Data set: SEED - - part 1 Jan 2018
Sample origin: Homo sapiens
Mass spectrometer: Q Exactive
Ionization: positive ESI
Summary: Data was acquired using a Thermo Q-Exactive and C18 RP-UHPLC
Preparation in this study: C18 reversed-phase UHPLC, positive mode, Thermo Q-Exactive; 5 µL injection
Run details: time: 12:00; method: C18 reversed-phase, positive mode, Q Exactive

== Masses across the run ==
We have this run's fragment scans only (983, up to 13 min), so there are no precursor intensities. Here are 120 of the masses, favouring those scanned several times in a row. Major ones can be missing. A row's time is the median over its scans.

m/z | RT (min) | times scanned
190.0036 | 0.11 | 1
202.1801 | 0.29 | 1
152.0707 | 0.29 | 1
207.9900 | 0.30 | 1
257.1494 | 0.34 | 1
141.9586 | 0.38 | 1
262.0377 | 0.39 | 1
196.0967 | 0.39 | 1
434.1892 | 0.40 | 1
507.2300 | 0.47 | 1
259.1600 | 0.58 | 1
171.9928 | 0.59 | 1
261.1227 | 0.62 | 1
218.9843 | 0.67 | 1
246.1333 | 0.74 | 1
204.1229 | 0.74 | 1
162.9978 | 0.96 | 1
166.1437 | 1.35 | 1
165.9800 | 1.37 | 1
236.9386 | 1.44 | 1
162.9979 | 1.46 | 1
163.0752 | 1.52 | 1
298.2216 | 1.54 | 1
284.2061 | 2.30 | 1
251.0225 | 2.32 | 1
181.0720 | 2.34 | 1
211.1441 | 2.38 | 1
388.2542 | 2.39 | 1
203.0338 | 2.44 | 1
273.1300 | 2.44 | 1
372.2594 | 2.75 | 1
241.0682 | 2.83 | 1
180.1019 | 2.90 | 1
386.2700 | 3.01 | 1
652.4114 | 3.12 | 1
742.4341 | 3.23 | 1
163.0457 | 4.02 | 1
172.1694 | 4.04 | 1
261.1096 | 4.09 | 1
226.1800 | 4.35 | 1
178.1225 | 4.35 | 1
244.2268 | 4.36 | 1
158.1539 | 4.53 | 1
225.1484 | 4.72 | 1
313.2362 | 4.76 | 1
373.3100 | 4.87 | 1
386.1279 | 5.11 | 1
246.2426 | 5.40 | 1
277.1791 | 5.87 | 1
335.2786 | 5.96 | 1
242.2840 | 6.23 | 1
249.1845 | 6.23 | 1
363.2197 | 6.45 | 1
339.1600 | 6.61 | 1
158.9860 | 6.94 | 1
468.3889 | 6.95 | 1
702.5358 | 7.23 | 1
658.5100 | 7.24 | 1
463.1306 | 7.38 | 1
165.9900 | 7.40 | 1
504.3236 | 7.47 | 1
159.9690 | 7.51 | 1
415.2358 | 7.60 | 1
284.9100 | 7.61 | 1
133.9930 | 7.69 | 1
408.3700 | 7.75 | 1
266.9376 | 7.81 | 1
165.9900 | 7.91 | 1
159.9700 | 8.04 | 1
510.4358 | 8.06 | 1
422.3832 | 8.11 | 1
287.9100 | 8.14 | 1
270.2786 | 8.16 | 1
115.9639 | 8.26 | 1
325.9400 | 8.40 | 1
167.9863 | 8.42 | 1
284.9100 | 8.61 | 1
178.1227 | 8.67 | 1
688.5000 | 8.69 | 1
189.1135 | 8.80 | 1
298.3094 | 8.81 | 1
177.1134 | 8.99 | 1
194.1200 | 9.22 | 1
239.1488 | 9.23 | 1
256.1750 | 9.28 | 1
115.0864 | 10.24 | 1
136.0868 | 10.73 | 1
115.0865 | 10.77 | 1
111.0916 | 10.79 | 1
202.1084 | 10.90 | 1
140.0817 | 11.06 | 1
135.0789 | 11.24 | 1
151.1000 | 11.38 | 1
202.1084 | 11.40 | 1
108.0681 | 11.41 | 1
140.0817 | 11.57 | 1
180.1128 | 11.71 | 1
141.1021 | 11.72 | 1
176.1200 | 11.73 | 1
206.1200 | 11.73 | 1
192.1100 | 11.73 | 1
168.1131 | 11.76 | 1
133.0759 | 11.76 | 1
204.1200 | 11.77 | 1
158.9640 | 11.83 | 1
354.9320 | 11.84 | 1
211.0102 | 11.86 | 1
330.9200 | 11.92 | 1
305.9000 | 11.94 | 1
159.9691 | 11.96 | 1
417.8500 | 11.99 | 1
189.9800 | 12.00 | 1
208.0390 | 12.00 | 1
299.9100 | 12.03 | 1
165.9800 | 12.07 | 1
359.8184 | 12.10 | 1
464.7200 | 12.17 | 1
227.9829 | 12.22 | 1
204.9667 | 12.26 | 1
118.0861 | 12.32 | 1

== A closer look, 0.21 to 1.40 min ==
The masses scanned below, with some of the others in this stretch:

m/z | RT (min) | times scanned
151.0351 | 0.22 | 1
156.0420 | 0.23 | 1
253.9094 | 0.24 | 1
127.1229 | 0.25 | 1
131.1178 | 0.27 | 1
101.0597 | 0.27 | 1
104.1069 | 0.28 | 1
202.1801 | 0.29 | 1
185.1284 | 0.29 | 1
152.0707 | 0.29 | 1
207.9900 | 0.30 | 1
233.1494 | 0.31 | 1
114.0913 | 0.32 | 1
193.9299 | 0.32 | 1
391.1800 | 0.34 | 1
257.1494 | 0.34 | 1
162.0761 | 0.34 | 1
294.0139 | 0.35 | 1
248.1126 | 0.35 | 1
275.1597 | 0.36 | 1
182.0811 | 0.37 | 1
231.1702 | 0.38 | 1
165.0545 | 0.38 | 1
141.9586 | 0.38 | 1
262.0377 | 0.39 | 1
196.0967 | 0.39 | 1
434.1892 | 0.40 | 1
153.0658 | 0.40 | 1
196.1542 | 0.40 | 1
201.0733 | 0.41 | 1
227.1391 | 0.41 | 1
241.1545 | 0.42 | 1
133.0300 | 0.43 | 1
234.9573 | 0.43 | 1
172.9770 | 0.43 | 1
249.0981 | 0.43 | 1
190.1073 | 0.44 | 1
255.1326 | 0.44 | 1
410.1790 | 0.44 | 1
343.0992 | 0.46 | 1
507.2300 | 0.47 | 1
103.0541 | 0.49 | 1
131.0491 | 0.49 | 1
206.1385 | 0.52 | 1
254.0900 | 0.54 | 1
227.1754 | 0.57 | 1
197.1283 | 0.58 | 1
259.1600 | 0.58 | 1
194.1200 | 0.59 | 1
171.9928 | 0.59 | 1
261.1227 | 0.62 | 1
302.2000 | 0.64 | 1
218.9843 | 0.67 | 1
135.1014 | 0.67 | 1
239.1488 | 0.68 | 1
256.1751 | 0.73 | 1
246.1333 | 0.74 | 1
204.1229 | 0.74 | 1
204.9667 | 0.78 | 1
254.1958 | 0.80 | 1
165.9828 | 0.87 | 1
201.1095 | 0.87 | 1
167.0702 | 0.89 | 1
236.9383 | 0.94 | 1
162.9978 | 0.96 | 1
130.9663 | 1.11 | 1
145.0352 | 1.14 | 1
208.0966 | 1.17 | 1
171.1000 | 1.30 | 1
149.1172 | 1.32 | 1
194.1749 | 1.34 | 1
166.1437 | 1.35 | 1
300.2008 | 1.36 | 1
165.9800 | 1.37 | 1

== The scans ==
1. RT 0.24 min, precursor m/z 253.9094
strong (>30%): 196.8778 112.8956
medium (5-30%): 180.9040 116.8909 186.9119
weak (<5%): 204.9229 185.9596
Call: Reads as inorganic or metal-containing ion.

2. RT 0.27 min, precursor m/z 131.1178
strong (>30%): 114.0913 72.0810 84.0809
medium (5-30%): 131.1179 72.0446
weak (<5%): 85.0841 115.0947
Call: Neutral formula C6H14N2O ([M+H]+); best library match N-acetylputrescine, SMILES CC(=O)NCCCCN. Belongs to Organic acids and derivatives > Carboximidic acids and derivatives.
Annotated peaks:
131.1179 = precursor
114.0913 = C6H12NO+ (loss of NH3)
84.0809 = C5H10N+ (loss of CH5NO)
72.0810 = C4H10N+ (*CCCCN)
72.0446 = C3H6NO+ (loss of C3H9N)

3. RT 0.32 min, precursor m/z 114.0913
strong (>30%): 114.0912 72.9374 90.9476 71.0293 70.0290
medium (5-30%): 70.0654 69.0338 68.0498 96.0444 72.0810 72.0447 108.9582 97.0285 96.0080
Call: Comes out with scan 2, and the two masses fit one molecule, C6H14N2O, as [M+H]+ there and [M+H-NH3]+ here. The ion is then C6H12NO+.

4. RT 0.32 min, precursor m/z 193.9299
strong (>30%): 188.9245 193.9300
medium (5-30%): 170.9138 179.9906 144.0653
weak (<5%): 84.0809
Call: Reads as inorganic or metal-containing ion.

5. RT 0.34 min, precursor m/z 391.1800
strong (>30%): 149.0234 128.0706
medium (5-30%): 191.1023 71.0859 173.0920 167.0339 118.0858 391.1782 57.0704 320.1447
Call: Ion C15H27N4O8+, likely [M+H]+ of C15H26N4O8; structure open. This scan alone may not settle the call.
Annotated peaks:
391.1782 = precursor
320.1447 = C12H22N3O7+ (loss of C3H5NO)
191.1023 = C7H15N2O4+
173.0920 = C7H13N2O3+
167.0339 = C8H7O4+
149.0234 = C8H5O3+
128.0706 = C6H10NO2+
118.0858 = C5H12NO2+
71.0859 = C5H11+
57.0704 = C4H9+
Ranked candidates for C15H26N4O8 [M+H]+:
alanyl-gamma-glutamyl-meso-diaminopimelic acid, CC(N)C(=O)NC(CCC(=O)NC(CCCC(N)C(=O)O)C(=O)O)C(=O)O: 40%
CC(N)C(=O)NC(CCC(=O)O)C(=O)NC(CCCC(N)C(=O)O)C(=O)O: 3%
not listed: 57%

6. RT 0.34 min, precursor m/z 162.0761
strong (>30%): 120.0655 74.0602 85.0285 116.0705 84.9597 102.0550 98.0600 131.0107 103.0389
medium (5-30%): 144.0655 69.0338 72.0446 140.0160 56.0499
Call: Ion C6H12NO4+, likely [M+H]+ of C6H11NO4; structure open. Likely class: Carboxylic acids and derivatives.
Annotated peaks:
144.0655 = C6H10NO3+ (loss of H2O)
120.0655 = C4H10NO3+ (loss of C2H2O)
116.0705 = C5H10NO2+ (loss of CH2O2)
103.0389 = C4H7O3+ (loss of C2H5NO)
102.0550 = C4H8NO2+ (loss of C2H4O2)
98.0600 = C5H8NO+ (loss of CH2O2 + H2O)
85.0285 = C4H5O2+ (loss of C2H7NO2)
74.0602 = C3H8NO+ (loss of C3H4O3)
72.0446 = C3H6NO+ (loss of C3H6O3)
69.0338 = C4H5O+ (loss of C2H7NO3)
56.0499 = C3H6N+
Ranked candidates for C6H11NO4 [M+H]+:
N-acetyl-threonine, CC(=O)NC(C(=O)O)C(C)O: 15%
not listed: 85%

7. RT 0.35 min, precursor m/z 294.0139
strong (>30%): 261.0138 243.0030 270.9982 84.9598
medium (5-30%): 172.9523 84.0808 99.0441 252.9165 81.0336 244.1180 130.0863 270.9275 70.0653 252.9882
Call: Fragments with one fitting formula: 84.0808 C5H10N+, 81.0336 C5H5O+, 70.0653 C4H8N+.

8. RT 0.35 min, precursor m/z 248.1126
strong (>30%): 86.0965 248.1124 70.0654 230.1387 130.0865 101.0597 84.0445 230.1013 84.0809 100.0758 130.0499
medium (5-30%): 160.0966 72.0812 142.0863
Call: Ion C10H18NO6+, likely [M+H]+ of C10H17NO6; structure open.
Annotated peaks:
248.1124 = precursor
230.1013 = C10H16NO5+ (loss of H2O)
160.0966 = C7H14NO3+ (loss of C3H4O3)
142.0863 = C7H12NO2+
130.0865 = C6H12NO2+
130.0499 = C5H8NO3+
101.0597 = C5H9O2+
100.0758 = C5H10NO+
86.0965 = C5H12N+
84.0809 = C5H10N+
84.0445 = C4H6NO+
72.0812 = C4H10N+
70.0654 = C4H8N+

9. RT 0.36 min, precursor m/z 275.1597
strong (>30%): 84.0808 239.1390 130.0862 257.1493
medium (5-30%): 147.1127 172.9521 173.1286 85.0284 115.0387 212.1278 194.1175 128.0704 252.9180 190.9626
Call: Ion C12H23N2O5+, likely [M+H]+ of C12H22N2O5; structure open. Likely class: Carboxylic acids and derivatives.
Annotated peaks:
257.1493 = C12H21N2O4+ (loss of H2O)
239.1390 = C12H19N2O3+ (loss of 2 H2O)
212.1278 = C11H18NO3+ (loss of CH5NO2)
194.1175 = C11H16NO2+
173.1286 = C8H17N2O2+
147.1127 = C6H15N2O2+
130.0862 = C6H12NO2+
128.0704 = C6H10NO2+
115.0387 = C5H7O3+
85.0284 = C4H5O2+
84.0808 = C5H10N+

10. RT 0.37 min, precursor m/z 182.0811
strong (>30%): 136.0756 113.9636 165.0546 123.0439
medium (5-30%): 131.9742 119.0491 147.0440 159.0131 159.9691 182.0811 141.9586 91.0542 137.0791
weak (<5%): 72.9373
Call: [M+H]+ of C9H11NO3: Tyrosine, NC(Cc1ccc(O)cc1)C(=O)O. Likely class: Carboxylic acids and derivatives.
Annotated peaks:
182.0811 = precursor
165.0546 = C9H9O3+ (loss of NH3)
147.0440 = C9H7O2+ (loss of H2O + NH3)
136.0756 = C8H10NO+ tyrosine immonium
123.0439 = C7H7O2+ (loss of C2H5NO)
119.0491 = C8H7O+ (loss of CH5NO2)
91.0542 = C7H7+ benzyl/tropylium
Ranked candidates for C9H11NO3 [M+H]+:
Tyrosine, NC(Cc1ccc(O)cc1)C(=O)O: 93%
not listed: 7%

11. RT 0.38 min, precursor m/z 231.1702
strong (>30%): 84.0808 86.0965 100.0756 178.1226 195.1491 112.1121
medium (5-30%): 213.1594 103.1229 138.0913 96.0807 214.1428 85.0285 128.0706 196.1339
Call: Ion C11H23N2O3+, likely [M+H]+ of C11H22N2O3; structure open.
Annotated peaks:
214.1428 = C11H20NO3+ (loss of NH3)
213.1594 = C11H21N2O2+ (loss of H2O)
196.1339 = C11H18NO2+ (loss of H2O + NH3)
195.1491 = C11H19N2O+ (loss of 2 H2O)
178.1226 = C11H16NO+ (loss of 2 H2O + NH3)
138.0913 = C8H12NO+
128.0706 = C6H10NO2+
112.1121 = C7H14N+
103.1229 = C5H15N2+
100.0756 = C5H10NO+
96.0807 = C6H10N+
86.0965 = C5H12N+
85.0285 = C4H5O2+
84.0808 = C5H10N+

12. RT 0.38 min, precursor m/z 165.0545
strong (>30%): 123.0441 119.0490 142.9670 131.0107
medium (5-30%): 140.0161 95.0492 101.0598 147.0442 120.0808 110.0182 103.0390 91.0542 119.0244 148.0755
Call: Comes out with scan 10, and the two masses fit one molecule, C9H11NO3, as [M+H]+ there and [M+H-NH3]+ here. From this scan alone: Precursor loses H2O to 147.0442, C2H2O to 123.0441, CH2O2 to 119.0490, C2H2O3 to 91.0542. Fragments with one fitting formula: 123.0441 C7H7O2+, 101.0598 C5H9O2+, 95.0492 C6H7O+, 91.0542 C7H7+.

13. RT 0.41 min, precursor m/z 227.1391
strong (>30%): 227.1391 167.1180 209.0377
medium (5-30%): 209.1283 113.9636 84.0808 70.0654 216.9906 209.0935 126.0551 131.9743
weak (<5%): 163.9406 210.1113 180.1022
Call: Ion C11H19N2O3+, likely [M+H]+ of C11H18N2O3; structure open.
Annotated peaks:
227.1391 = precursor
209.1283 = C11H17N2O2+ (loss of H2O)
180.1022 = C10H14NO2+ (loss of CH5NO)
167.1180 = C9H15N2O+ (loss of C2H4O2)
126.0551 = C6H8NO2+
84.0808 = C5H10N+
70.0654 = C4H8N+

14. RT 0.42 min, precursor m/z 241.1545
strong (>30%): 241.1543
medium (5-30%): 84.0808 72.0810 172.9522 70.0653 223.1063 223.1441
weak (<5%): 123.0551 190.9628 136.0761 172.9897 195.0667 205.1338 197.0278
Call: Ion formula C12H21N2O3+; adduct and structure open.
Annotated peaks:
241.1543 = precursor
223.1441 = C12H19N2O2+ (loss of H2O)
205.1338 = C12H17N2O+ (loss of 2 H2O)
136.0761 = C8H10NO+
123.0551 = C6H7N2O+
84.0808 = C5H10N+
72.0810 = C4H10N+
70.0653 = C4H8N+

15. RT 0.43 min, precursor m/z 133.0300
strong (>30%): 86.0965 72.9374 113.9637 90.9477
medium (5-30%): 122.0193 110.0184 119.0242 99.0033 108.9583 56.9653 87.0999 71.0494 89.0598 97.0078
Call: Fragments with one fitting formula: 71.0494 C4H7O+.

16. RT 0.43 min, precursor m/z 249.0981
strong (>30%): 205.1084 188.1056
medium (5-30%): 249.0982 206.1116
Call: Formula only (level 4): C11H12N4O3, [M+H]+.
Annotated peaks:
249.0982 = precursor
205.1084 = C10H13N4O+ (loss of CO2)
188.1056 = C10H12N4+•

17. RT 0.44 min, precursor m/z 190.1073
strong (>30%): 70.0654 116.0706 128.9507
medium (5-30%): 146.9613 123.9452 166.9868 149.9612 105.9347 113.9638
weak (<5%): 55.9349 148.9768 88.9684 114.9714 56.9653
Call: Ion formula C8H16NO4+; adduct and structure open. Likely class: Carboxylic acids and derivatives.
Annotated peaks:
116.0706 = C5H10NO2+ (loss of C3H6O2)
70.0654 = C4H8N+

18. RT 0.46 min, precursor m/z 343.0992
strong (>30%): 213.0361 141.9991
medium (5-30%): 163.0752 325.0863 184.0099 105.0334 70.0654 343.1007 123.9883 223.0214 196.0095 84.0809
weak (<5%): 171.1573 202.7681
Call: Ion C11H23N2O6S2+, likely [M+H]+ of C11H22N2O6S2; structure open. Likely class: Carboxylic acids and derivatives.
Annotated peaks:
343.1007 = precursor
223.0214 = C6H11N2O3S2+
213.0361 = C5H13N2O3S2+
196.0095 = C5H10NO3S2+
184.0099 = C4H10NO3S2+
163.0752 = C10H11O2+
141.9991 = C2H8NO2S2+
105.0334 = C7H5O+
84.0809 = C5H10N+
70.0654 = C4H8N+
Ranked candidates for C11H22N2O6S2 [M+H]+:
CC(C)(CO)C(O)C(=O)NCCC(=O)NCCS(=O)(O)=S (in silico): 22%
not listed: 78%

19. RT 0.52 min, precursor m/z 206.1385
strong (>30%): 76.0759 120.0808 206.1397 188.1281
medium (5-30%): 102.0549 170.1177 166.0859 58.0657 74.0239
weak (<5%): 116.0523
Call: Likely Dexpanthenol, CC(C)(CO)C(O)C(=O)NCCCO or a close isomer (C9H19NO4, [M+H]+).
Annotated peaks:
206.1397 = precursor
188.1281 = C9H18NO3+ (loss of H2O)
170.1177 = C9H16NO2+ (loss of 2 H2O)
120.0808 = C8H10N+
102.0549 = C4H8NO2+
76.0759 = C3H10NO+
74.0239 = C2H4NO2+
58.0657 = C3H8N+
Ranked candidates for C9H19NO4 [M+H]+:
Dexpanthenol, CC(C)(CO)C(O)C(=O)NCCCO: 43%
not listed: 57%

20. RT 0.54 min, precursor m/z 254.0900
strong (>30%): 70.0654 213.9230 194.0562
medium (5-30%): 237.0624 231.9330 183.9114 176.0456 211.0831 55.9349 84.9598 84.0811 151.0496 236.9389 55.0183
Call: Tentative composition C9H12N5O4+.
Annotated peaks:
237.0624 = C9H9N4O4+ (loss of NH3)
211.0831 = C8H11N4O3+ (loss of HNCO)
194.0562 = C8H8N3O3+ (loss of CH4N2O)
176.0456 = C8H6N3O2+ (loss of CH6N2O2)
151.0496 = C7H7N2O2+
84.0811 = C5H10N+
70.0654 = C4H8N+
55.0183 = C3H3O+

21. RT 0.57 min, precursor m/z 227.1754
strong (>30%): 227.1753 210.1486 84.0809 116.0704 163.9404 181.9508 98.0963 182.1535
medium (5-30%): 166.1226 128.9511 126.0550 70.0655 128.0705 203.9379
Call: Ion formula C12H23N2O2+; adduct and structure open.
Annotated peaks:
227.1753 = precursor
210.1486 = C12H20NO2+ (loss of NH3)
182.1535 = C11H20NO+ (loss of CH3NO)
166.1226 = C10H16NO+ (loss of C2H7NO)
128.0705 = C6H10NO2+ (loss of C6H13N)
126.0550 = C6H8NO2+
116.0704 = C5H10NO2+
98.0963 = C6H12N+
84.0809 = C5H10N+
70.0655 = C4H8N+

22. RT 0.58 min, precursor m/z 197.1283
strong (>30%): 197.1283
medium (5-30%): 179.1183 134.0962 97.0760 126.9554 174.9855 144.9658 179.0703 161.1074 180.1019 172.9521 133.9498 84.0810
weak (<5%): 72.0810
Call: Ion formula C10H17N2O2+; adduct and structure open.
Annotated peaks:
197.1283 = precursor
180.1019 = C10H14NO2+ (loss of NH3)
179.1183 = C10H15N2O+ (loss of H2O)
161.1074 = C10H13N2+ (loss of 2 H2O)
134.0962 = C9H12N+ (loss of CH5NO2)
97.0760 = C5H9N2+
84.0810 = C5H10N+
72.0810 = C4H10N+

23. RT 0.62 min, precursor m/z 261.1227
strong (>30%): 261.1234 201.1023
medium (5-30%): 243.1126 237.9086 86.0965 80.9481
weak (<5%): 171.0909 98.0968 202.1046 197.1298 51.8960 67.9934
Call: Ion C14H17N2O3+, likely [M+H]+ of C14H16N2O3; structure open.
Annotated peaks:
261.1234 = precursor
243.1126 = C14H15N2O2+ (loss of H2O)
201.1023 = C12H13N2O+ (loss of C2H4O2)
171.0909 = C11H11N2+ (loss of C3H6O3)
98.0968 = C6H12N+
86.0965 = C5H12N+

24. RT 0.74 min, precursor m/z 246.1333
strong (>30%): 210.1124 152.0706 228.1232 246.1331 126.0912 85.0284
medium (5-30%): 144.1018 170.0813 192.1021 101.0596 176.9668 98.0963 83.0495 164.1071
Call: Ion C11H20NO5+, likely [M+H]+ of C11H19NO5; structure open.
Annotated peaks:
246.1331 = precursor
228.1232 = C11H18NO4+ (loss of H2O)
210.1124 = C11H16NO3+ (loss of 2 H2O)
192.1021 = C11H14NO2+ (loss of 3 H2O)
170.0813 = C8H12NO3+ (loss of C3H8O2)
164.1071 = C10H14NO+
152.0706 = C8H10NO2+
144.1018 = C7H14NO2+
126.0912 = C7H12NO+
101.0596 = C5H9O2+
98.0963 = C6H12N+
85.0284 = C4H5O2+
83.0495 = C5H7O+

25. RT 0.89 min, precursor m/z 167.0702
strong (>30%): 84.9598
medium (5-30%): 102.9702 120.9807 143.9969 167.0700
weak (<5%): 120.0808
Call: Ion formula C9H11O3+; adduct and structure open. This scan alone may not settle the call. Some main peaks are unassigned, so the spectrum may be mixed.

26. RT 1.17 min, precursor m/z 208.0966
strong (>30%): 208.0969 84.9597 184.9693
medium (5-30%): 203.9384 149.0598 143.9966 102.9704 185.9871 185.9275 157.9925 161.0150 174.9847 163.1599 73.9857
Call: Ion formula C11H14NO3+; adduct and structure open. Another ion of the same compound would help confirm this. Some main peaks are unassigned, so the spectrum may be mixed.

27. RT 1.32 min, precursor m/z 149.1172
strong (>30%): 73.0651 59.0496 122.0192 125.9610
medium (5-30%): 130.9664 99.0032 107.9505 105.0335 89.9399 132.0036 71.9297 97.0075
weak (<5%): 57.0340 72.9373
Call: Ion C7H17O3+, likely [M+H]+ of C7H16O3; structure open.

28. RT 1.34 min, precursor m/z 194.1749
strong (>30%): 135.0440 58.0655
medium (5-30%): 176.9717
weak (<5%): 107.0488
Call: Tentative composition C9H24NO3+. This spectrum alone may not be enough to confirm it.

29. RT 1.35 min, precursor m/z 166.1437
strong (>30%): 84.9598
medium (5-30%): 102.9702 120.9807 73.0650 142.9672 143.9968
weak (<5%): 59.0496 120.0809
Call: Ion C7H20NO3+, likely [M+NH4]+ of C7H16O3; structure open. Some main peaks are unassigned, so the spectrum may be mixed.

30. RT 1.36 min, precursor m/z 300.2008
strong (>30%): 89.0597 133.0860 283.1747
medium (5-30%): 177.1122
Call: [M+NH4]+ of C12H26O7; best candidate, uncertain: Hexaethylene glycol, OCCOCCOCCOCCOCCOCCO. Likely class: Organooxygen compounds.
Annotated peaks:
283.1747 = C12H27O7+ (loss of NH3)
133.0860 = C6H13O3+
89.0597 = C4H9O2+
Ranked candidates for C12H26O7 [M+NH4]+:
Hexaethylene glycol, OCCOCCOCCOCCOCCOCCO: 53%
not listed: 47%

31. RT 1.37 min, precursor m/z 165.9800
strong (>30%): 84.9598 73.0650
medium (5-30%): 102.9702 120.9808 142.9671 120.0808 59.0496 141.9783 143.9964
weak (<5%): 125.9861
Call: Reads as inorganic or metal-containing ion.

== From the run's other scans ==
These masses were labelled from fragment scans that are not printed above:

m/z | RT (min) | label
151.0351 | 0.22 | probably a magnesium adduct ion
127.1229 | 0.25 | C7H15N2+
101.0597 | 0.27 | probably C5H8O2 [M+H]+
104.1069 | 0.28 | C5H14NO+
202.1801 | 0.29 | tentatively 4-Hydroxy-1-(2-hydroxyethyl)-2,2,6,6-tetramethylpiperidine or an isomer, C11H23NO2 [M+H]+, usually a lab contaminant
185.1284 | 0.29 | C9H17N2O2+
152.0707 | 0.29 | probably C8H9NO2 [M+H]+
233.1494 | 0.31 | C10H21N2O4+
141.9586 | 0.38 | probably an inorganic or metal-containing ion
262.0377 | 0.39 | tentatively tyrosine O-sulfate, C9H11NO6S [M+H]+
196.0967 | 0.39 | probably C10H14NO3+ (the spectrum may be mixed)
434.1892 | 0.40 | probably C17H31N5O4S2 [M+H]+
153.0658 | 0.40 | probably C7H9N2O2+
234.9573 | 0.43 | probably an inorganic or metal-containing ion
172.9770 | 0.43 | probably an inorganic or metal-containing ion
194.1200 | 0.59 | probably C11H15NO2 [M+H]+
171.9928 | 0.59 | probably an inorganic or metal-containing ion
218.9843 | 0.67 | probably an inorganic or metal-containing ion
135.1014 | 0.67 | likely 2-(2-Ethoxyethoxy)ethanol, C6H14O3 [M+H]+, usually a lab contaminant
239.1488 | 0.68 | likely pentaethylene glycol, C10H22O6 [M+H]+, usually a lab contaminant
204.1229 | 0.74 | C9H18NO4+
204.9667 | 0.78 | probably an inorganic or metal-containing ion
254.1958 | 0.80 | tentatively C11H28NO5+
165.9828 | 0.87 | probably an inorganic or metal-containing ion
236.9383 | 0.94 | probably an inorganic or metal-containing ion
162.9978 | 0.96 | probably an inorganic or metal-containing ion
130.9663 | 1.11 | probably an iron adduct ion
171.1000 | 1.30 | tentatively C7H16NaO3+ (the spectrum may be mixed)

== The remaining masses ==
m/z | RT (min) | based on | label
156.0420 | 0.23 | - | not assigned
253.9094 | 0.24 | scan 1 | probably an inorganic or metal-containing ion
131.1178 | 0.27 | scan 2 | putatively N-acetylputrescine, C6H14N2O [M+H]+
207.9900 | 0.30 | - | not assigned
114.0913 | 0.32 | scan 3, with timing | probably [M+H-NH3]+ of the molecule that gives 131.1178 (putatively N-acetylputrescine)
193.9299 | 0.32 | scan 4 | probably an inorganic or metal-containing ion
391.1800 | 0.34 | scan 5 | probably C15H26N4O8 [M+H]+
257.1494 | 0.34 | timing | probably [M+H-H2O]+ of the molecule that gives 275.1597 (C12H22N2O5)
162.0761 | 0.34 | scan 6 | probably C6H11NO4 [M+H]+
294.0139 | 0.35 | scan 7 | not assigned
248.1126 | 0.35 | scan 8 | probably C10H17NO6 [M+H]+
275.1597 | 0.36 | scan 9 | probably C12H22N2O5 [M+H]+
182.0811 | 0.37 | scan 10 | Tyrosine, C9H11NO3 [M+H]+
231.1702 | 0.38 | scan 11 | probably C11H22N2O3 [M+H]+
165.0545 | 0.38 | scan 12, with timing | probably [M+H-NH3]+ of the molecule that gives 182.0811 (Tyrosine)
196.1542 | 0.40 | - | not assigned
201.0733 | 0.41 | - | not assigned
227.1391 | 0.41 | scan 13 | probably C11H18N2O3 [M+H]+
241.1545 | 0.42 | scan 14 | C12H21N2O3+
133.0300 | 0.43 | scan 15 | not assigned
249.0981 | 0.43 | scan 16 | probably C11H12N4O3 [M+H]+
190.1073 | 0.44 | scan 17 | C8H16NO4+
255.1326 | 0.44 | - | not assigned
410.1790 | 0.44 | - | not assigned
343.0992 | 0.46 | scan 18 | probably C11H22N2O6S2 [M+H]+
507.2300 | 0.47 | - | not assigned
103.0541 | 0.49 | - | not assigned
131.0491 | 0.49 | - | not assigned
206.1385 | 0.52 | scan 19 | likely Dexpanthenol or an isomer, C9H19NO4 [M+H]+
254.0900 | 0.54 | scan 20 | tentatively C9H12N5O4+
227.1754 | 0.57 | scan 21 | C12H23N2O2+
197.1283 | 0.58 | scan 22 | C10H17N2O2+
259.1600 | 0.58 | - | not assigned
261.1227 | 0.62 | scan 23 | probably C14H16N2O3 [M+H]+
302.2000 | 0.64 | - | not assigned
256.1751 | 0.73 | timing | probably [M+NH4]+ of the molecule that gives 239.1488 (likely pentaethylene glycol), usually a lab contaminant
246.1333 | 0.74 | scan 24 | probably C11H19NO5 [M+H]+
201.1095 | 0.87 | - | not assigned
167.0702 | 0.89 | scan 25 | probably C9H11O3+ (the spectrum may be mixed)
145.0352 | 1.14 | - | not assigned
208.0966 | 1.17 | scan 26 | probably C11H14NO3+ (the spectrum may be mixed)
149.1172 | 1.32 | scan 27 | probably C7H16O3 [M+H]+
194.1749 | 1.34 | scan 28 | tentatively C9H24NO3+
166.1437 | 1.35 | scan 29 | probably C7H16O3 [M+NH4]+ (the spectrum may be mixed)
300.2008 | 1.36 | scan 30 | tentatively Hexaethylene glycol, C12H26O7 [M+NH4]+, usually a lab contaminant
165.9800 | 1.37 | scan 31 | probably an inorganic or metal-containing ion

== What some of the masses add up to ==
- At 0.27 min, 2 masses probably come from one molecule, putatively N-acetylputrescine (C6H14N2O): 131.1178 [M+H]+ and 114.0913 [M+H-NH3]+.
- At 0.36 min, 2 masses probably come from one molecule, C12H22N2O5: 275.1597 [M+H]+ and 257.1494 [M+H-H2O]+.
- At 0.37 min, 2 masses probably come from one molecule, Tyrosine (C9H11NO3): 182.0811 [M+H]+ and 165.0545 [M+H-NH3]+.
- At 0.68 min, 2 masses probably come from one molecule, likely pentaethylene glycol (C10H22O6), usually a lab contaminant: 239.1488 [M+H]+ and 256.1751 [M+NH4]+.